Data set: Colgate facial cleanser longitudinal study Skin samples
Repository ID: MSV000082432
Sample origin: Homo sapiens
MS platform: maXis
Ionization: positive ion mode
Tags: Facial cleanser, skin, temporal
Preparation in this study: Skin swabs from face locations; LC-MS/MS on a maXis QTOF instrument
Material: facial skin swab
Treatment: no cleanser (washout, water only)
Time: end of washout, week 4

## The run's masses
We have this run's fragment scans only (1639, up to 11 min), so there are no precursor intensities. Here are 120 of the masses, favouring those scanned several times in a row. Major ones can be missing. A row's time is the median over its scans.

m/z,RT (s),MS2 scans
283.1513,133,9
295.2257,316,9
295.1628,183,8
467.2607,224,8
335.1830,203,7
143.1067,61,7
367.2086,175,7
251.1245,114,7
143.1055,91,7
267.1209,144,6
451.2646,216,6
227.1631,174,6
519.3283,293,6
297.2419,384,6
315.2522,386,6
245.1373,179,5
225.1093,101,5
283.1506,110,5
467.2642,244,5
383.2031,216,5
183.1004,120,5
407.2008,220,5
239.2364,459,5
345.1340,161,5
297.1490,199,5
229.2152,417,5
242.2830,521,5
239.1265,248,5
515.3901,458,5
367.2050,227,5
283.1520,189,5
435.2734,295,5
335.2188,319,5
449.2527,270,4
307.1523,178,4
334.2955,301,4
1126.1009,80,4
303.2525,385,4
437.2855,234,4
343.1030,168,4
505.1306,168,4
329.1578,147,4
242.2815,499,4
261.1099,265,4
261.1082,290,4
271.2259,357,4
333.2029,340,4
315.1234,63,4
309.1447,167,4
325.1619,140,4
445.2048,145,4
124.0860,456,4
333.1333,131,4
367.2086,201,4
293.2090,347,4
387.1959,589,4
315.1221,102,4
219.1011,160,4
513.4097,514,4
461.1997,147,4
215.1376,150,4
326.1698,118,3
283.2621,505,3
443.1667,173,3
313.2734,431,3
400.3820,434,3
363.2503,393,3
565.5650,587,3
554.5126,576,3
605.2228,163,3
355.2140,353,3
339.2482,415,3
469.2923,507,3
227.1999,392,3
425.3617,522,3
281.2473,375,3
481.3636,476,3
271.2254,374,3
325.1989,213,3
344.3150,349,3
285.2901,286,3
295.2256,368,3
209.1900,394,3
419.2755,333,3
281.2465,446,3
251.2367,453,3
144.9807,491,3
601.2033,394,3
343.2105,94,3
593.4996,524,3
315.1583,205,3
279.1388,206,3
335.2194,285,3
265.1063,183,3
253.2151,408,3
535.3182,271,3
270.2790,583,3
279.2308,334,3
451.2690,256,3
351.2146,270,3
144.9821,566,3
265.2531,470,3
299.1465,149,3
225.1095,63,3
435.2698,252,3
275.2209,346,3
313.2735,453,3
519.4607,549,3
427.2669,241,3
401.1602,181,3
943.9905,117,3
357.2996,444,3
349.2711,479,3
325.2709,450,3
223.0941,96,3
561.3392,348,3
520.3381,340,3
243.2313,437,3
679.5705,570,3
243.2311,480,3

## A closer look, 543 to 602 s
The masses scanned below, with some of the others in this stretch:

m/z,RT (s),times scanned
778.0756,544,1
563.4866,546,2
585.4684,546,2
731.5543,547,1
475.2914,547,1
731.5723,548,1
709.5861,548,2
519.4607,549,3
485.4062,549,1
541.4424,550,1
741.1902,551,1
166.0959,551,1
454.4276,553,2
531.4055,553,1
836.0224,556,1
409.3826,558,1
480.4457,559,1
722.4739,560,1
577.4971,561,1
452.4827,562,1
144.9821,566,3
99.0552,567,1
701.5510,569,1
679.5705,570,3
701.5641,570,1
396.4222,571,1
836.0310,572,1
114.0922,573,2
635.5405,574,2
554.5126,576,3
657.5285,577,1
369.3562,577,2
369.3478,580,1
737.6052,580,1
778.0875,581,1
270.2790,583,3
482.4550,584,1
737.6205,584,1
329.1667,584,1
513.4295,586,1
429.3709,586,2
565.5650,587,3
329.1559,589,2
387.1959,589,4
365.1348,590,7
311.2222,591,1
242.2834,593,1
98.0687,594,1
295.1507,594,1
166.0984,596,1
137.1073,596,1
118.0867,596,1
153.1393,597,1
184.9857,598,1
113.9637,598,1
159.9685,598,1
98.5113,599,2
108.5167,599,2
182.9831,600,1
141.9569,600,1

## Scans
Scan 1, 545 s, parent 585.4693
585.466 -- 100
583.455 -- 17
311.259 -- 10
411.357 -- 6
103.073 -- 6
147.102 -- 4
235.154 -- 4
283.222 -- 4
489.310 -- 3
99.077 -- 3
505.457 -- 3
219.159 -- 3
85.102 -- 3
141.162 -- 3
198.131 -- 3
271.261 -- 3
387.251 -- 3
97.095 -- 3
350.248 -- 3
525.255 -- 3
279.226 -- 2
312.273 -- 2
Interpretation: Best ion formula, uncertain: C32H66NaO7+. This ion alone may not settle the call.

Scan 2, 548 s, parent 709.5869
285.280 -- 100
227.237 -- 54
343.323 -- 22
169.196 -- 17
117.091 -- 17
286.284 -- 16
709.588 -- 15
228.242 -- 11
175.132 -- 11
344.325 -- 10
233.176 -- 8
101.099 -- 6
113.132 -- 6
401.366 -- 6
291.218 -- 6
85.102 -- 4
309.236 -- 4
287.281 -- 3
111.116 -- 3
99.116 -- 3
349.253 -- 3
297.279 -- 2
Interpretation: Best ion formula, uncertain: C39H81O10+. This scan alone may not settle the call. Confidence 0.74.
Fragment ions: m/z 85.102 C6H13+; m/z 113.132 C8H17+; m/z 117.091 C6H13O2+; m/z 169.196 C12H25+; m/z 175.132 C9H19O3+; m/z 227.237 C15H31O+; m/z 285.280 C18H37O2+; m/z 291.218 C15H31O5+; m/z 343.323 C21H43O3+; m/z 709.588 C39H81O10+ (precursor)
Chance of each structure for C39H80O10 [M+H]+: CCCCCCCCCCCCOC(C)COC(C)COC(C)COC(C)COC(C)COC(C)COC(C)COC(C)COC(C)CO: 13%; something else: 87%

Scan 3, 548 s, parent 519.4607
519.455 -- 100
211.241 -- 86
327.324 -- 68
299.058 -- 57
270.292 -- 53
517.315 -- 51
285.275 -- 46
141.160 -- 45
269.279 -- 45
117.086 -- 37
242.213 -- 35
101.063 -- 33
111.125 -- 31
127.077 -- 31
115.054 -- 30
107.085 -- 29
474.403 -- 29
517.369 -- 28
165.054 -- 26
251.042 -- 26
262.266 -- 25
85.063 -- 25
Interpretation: Neutral losses: C2H7N to 474.403. Fragments with one fitting formula: 115.054 C9H7+.

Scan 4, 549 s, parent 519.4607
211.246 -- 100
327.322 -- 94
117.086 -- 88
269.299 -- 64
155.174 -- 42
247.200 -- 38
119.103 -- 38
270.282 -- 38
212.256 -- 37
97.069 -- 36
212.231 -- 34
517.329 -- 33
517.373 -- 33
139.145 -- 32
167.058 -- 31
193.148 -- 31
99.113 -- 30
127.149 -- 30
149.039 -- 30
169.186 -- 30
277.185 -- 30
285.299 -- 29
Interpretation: Fragments with one fitting formula: 127.149 C9H19+.

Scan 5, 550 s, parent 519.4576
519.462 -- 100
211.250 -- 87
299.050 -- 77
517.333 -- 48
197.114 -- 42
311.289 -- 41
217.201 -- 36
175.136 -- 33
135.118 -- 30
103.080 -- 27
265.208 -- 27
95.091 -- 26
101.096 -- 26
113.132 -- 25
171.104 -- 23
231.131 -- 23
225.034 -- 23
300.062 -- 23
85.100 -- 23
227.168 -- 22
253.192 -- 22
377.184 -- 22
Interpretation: Fragments with one fitting formula: 135.118 C10H15+, 113.132 C8H17+, 85.100 C6H13+.

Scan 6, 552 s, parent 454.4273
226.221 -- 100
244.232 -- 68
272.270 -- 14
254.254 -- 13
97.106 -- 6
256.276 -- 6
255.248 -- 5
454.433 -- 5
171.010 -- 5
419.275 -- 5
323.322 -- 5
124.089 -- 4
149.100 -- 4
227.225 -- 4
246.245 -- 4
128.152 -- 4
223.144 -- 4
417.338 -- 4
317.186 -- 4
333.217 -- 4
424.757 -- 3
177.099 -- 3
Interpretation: Best ion formula, uncertain: C28H56NO3+. This scan alone may not settle the call. Some main peaks are unassigned, so the spectrum may be mixed.

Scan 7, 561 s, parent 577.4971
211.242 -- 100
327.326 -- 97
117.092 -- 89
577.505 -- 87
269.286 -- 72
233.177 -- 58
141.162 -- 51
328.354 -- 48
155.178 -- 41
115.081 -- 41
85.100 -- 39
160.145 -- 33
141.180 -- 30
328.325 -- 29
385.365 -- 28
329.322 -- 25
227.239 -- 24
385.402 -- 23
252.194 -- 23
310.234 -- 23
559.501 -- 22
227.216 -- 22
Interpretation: Fragments with one fitting formula: 160.145 C7H18N3O+, 155.178 C11H23+, 117.092 C6H13O2+, 85.100 C6H13+.

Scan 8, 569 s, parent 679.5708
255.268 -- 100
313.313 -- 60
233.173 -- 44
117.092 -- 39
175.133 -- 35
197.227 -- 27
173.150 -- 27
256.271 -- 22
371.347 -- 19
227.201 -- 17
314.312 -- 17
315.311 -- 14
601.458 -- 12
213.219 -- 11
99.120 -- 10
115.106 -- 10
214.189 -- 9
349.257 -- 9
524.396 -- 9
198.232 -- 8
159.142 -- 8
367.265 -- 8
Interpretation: Fragments with one fitting formula: 117.092 C6H13O2+.

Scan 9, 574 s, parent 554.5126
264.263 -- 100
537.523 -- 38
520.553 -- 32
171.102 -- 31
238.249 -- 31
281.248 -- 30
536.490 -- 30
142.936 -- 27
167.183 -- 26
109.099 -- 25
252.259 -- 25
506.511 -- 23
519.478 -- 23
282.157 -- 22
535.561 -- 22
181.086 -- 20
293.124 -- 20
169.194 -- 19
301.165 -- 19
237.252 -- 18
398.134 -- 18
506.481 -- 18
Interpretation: Best ion formula, uncertain: C34H68NO4+. Some main peaks are unassigned, so the spectrum may be mixed.

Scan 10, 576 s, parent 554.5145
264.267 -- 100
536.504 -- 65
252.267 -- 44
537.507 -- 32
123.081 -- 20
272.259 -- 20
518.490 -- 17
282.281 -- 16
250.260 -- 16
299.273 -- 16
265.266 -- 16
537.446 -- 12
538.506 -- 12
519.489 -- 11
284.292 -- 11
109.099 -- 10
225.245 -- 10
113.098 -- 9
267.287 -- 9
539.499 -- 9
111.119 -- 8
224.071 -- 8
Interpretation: Likely formula C34H67NO4 ([M+H]+, ion C34H68NO4+). Confidence 0.82.
Fragment ions: m/z 123.081 C8H11O+; m/z 252.267 C17H34N+; m/z 264.267 C18H34N+; m/z 272.259 C16H34NO2+; m/z 282.281 C18H36NO+; m/z 284.292 C18H38NO+; m/z 299.273 C22H35+; m/z 518.490 C34H64NO2+ loss of 2 H2O; m/z 536.504 C34H66NO3+ loss of H2O

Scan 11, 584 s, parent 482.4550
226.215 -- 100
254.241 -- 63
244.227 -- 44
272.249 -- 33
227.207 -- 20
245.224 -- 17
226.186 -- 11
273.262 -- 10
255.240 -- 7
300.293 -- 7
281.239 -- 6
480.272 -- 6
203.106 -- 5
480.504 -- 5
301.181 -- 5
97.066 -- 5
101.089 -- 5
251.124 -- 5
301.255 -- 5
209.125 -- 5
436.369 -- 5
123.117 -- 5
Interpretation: Ion formula C30H60NO3+; adduct and structure open. This scan alone may not settle the call.

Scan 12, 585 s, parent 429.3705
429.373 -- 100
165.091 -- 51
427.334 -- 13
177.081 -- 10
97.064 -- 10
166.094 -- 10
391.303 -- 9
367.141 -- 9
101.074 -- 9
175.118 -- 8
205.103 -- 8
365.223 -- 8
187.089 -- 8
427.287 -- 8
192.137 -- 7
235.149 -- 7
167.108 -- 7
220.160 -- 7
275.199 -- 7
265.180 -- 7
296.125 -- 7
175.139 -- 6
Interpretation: Ion formula C29H49O2+; adduct and structure open. This scan alone may not settle the call.

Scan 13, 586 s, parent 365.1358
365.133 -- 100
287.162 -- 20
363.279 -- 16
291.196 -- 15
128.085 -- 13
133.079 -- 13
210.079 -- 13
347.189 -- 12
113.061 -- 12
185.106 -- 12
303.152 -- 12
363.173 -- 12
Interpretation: Best ion formula, uncertain: C20H22NaO5+. This ion alone may not settle the call.

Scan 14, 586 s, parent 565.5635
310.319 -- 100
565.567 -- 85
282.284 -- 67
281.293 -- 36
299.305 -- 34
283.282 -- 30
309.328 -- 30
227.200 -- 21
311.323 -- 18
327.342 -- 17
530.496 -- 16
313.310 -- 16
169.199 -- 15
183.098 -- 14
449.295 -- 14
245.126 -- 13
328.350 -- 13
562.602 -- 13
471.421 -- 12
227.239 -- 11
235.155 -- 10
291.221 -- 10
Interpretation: Ion formula C36H73N2O2+; adduct and structure open. This scan alone may not settle the call. Some main peaks are unassigned, so the spectrum may be mixed.

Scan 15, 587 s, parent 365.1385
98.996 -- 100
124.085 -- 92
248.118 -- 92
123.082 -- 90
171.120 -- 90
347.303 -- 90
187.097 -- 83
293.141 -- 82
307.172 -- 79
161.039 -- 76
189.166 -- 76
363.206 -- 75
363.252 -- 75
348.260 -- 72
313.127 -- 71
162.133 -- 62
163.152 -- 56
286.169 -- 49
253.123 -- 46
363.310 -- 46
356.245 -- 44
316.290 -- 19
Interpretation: Ion formula C20H22NaO5+; adduct and structure open. This ion alone may not settle the call.

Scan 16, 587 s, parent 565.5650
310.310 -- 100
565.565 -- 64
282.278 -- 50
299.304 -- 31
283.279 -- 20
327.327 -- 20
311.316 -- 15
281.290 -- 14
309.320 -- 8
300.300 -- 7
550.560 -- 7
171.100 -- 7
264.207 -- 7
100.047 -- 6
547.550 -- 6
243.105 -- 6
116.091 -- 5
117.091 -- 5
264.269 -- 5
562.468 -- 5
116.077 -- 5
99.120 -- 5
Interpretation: Best ion formula, uncertain: C36H73N2O2+. Confidence 0.82.
Fragment ions: m/z 117.091 C6H13O2+; m/z 264.269 C18H34N+; m/z 282.278 C18H36NO+; m/z 299.304 C18H39N2O+; m/z 310.310 C20H40NO+; m/z 327.327 C21H43O2+; m/z 565.565 C36H73N2O2+ (precursor)
Chance of each structure for C36H72N2O2 [M+H]+: N-[2-(hexadecanoylamino)ethyl]octadecanamide, CCCCCCCCCCCCCCCCCC(=O)NCCNC(=O)CCCCCCCCCCCCCCC: 29%; N-[4-(hexadecanoylamino)butyl]hexadecanamide, CCCCCCCCCCCCCCCC(=O)NCCCCNC(=O)CCCCCCCCCCCCCCC: 6%; something else: 65%

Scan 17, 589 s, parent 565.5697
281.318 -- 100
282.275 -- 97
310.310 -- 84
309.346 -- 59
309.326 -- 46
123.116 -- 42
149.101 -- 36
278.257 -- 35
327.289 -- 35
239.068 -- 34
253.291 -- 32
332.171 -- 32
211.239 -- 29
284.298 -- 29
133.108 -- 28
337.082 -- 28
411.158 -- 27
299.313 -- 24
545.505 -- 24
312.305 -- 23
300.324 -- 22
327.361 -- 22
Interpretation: Best ion formula, uncertain: C36H73N2O2+. This scan alone may not settle the call.

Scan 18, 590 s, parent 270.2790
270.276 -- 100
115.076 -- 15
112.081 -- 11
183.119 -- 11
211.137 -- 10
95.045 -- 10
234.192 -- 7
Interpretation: Best ion formula, uncertain: C17H36NO+. This scan alone may not settle the call.

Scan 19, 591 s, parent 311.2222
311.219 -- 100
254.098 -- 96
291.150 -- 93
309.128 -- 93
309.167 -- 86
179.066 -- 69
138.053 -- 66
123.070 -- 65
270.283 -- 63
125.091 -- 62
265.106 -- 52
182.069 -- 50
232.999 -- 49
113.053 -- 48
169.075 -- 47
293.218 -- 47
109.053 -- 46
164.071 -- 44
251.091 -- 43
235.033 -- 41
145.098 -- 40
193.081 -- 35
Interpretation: Best ion formula, uncertain: C18H31O4+. This scan alone may not settle the call. Some main peaks are unassigned, so the spectrum may be mixed.

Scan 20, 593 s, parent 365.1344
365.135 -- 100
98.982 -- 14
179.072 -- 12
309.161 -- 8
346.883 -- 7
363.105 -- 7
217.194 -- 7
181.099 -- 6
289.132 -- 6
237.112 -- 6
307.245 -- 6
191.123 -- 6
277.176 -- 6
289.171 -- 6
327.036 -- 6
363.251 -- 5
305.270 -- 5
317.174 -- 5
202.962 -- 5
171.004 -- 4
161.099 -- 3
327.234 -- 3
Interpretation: Best ion formula, uncertain: C20H22NaO5+. This ion alone may not settle the call.

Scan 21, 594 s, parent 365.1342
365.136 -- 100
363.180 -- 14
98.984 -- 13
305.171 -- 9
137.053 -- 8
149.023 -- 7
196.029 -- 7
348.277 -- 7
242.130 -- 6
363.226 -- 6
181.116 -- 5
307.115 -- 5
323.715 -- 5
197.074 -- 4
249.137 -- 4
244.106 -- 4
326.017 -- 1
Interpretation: Best ion formula, uncertain: C20H22NaO5+. This ion alone may not settle the call.

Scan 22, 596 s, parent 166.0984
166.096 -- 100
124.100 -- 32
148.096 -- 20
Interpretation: Best ion formula, uncertain: C8H12N3O+. This scan alone may not settle the call. Confidence 0.62.

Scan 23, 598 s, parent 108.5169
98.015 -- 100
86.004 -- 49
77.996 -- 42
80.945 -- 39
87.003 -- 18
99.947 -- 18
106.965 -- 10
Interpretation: Reads as inorganic or metal-containing ion. This scan alone may not settle the call. Confidence 0.74.

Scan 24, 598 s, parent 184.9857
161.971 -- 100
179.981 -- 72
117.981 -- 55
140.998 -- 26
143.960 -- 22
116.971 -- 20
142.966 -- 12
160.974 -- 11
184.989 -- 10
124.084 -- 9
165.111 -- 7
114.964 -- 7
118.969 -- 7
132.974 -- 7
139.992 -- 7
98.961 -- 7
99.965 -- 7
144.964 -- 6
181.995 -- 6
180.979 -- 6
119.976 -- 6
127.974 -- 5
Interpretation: Reads as inorganic or metal-containing ion. Confidence 0.80.

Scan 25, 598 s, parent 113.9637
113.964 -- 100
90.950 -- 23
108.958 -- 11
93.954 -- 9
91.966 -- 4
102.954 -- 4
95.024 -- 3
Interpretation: Reads as inorganic or metal-containing ion. This scan alone may not settle the call. Confidence 0.76.

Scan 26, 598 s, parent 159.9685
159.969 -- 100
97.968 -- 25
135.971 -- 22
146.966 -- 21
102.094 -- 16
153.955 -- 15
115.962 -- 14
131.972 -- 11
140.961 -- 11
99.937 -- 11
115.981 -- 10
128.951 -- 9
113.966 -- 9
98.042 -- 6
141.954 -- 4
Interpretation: Best ion formula, uncertain: C4H2NO4S+. This scan alone may not settle the call.

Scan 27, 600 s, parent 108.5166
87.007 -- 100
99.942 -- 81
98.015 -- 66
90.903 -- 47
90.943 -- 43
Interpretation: Reads as inorganic or metal-containing ion. This scan alone may not settle the call. Confidence 0.77.

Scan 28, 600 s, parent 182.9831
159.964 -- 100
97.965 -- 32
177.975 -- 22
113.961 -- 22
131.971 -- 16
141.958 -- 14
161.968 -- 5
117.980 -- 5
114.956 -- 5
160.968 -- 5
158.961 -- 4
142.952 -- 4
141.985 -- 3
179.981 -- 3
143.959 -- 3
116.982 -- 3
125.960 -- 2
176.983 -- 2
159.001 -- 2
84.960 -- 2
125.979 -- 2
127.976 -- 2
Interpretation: Reads as inorganic or metal-containing ion. Confidence 0.80.

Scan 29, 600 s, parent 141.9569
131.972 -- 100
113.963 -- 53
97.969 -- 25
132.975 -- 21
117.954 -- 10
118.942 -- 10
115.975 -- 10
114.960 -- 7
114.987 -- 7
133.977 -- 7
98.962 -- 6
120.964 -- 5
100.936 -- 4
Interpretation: Reads as inorganic or metal-containing ion. Confidence 0.80.

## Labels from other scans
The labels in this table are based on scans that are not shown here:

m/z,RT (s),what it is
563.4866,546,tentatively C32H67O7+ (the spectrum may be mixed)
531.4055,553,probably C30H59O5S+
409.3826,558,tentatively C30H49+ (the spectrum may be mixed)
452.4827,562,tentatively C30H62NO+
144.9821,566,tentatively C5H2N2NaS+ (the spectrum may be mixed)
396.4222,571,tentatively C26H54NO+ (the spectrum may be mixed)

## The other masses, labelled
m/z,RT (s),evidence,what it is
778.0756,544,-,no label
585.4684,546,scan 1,tentatively C32H66NaO7+
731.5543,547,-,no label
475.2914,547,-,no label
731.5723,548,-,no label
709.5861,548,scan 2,tentatively C39H81O10+
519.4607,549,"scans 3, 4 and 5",no label
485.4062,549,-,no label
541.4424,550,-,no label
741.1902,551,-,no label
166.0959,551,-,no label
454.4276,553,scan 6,tentatively C28H56NO3+ (the spectrum may be mixed)
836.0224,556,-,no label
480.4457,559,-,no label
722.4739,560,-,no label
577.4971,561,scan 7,no label
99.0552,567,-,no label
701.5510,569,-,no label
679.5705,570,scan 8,no label
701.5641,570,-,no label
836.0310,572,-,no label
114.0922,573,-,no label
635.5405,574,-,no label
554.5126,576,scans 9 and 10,probably C34H67NO4 [M+H]+
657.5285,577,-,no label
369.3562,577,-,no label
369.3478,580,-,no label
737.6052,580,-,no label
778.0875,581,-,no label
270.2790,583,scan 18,tentatively C17H36NO+
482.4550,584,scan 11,probably C30H60NO3+
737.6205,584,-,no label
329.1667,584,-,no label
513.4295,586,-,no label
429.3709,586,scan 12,probably C29H49O2+
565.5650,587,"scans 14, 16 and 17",probably C36H73N2O2+ (the spectrum may be mixed)
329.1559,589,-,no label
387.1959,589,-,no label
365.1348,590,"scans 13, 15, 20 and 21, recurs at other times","tentatively C20H22NaO5+ (perhaps background, or a peak's tail)"
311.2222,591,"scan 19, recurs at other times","tentatively C18H31O4+ (the spectrum may be mixed) (perhaps background, or a peak's tail)"
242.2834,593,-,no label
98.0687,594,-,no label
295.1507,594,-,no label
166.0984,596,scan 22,tentatively C8H12N3O+
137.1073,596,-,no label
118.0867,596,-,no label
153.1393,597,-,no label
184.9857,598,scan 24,probably an inorganic or metal-containing ion
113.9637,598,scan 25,probably an inorganic or metal-containing ion
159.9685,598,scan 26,tentatively C4H2NO4S+
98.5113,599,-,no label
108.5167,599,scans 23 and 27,probably an inorganic or metal-containing ion
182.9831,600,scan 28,probably an inorganic or metal-containing ion
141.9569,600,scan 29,probably an inorganic or metal-containing ion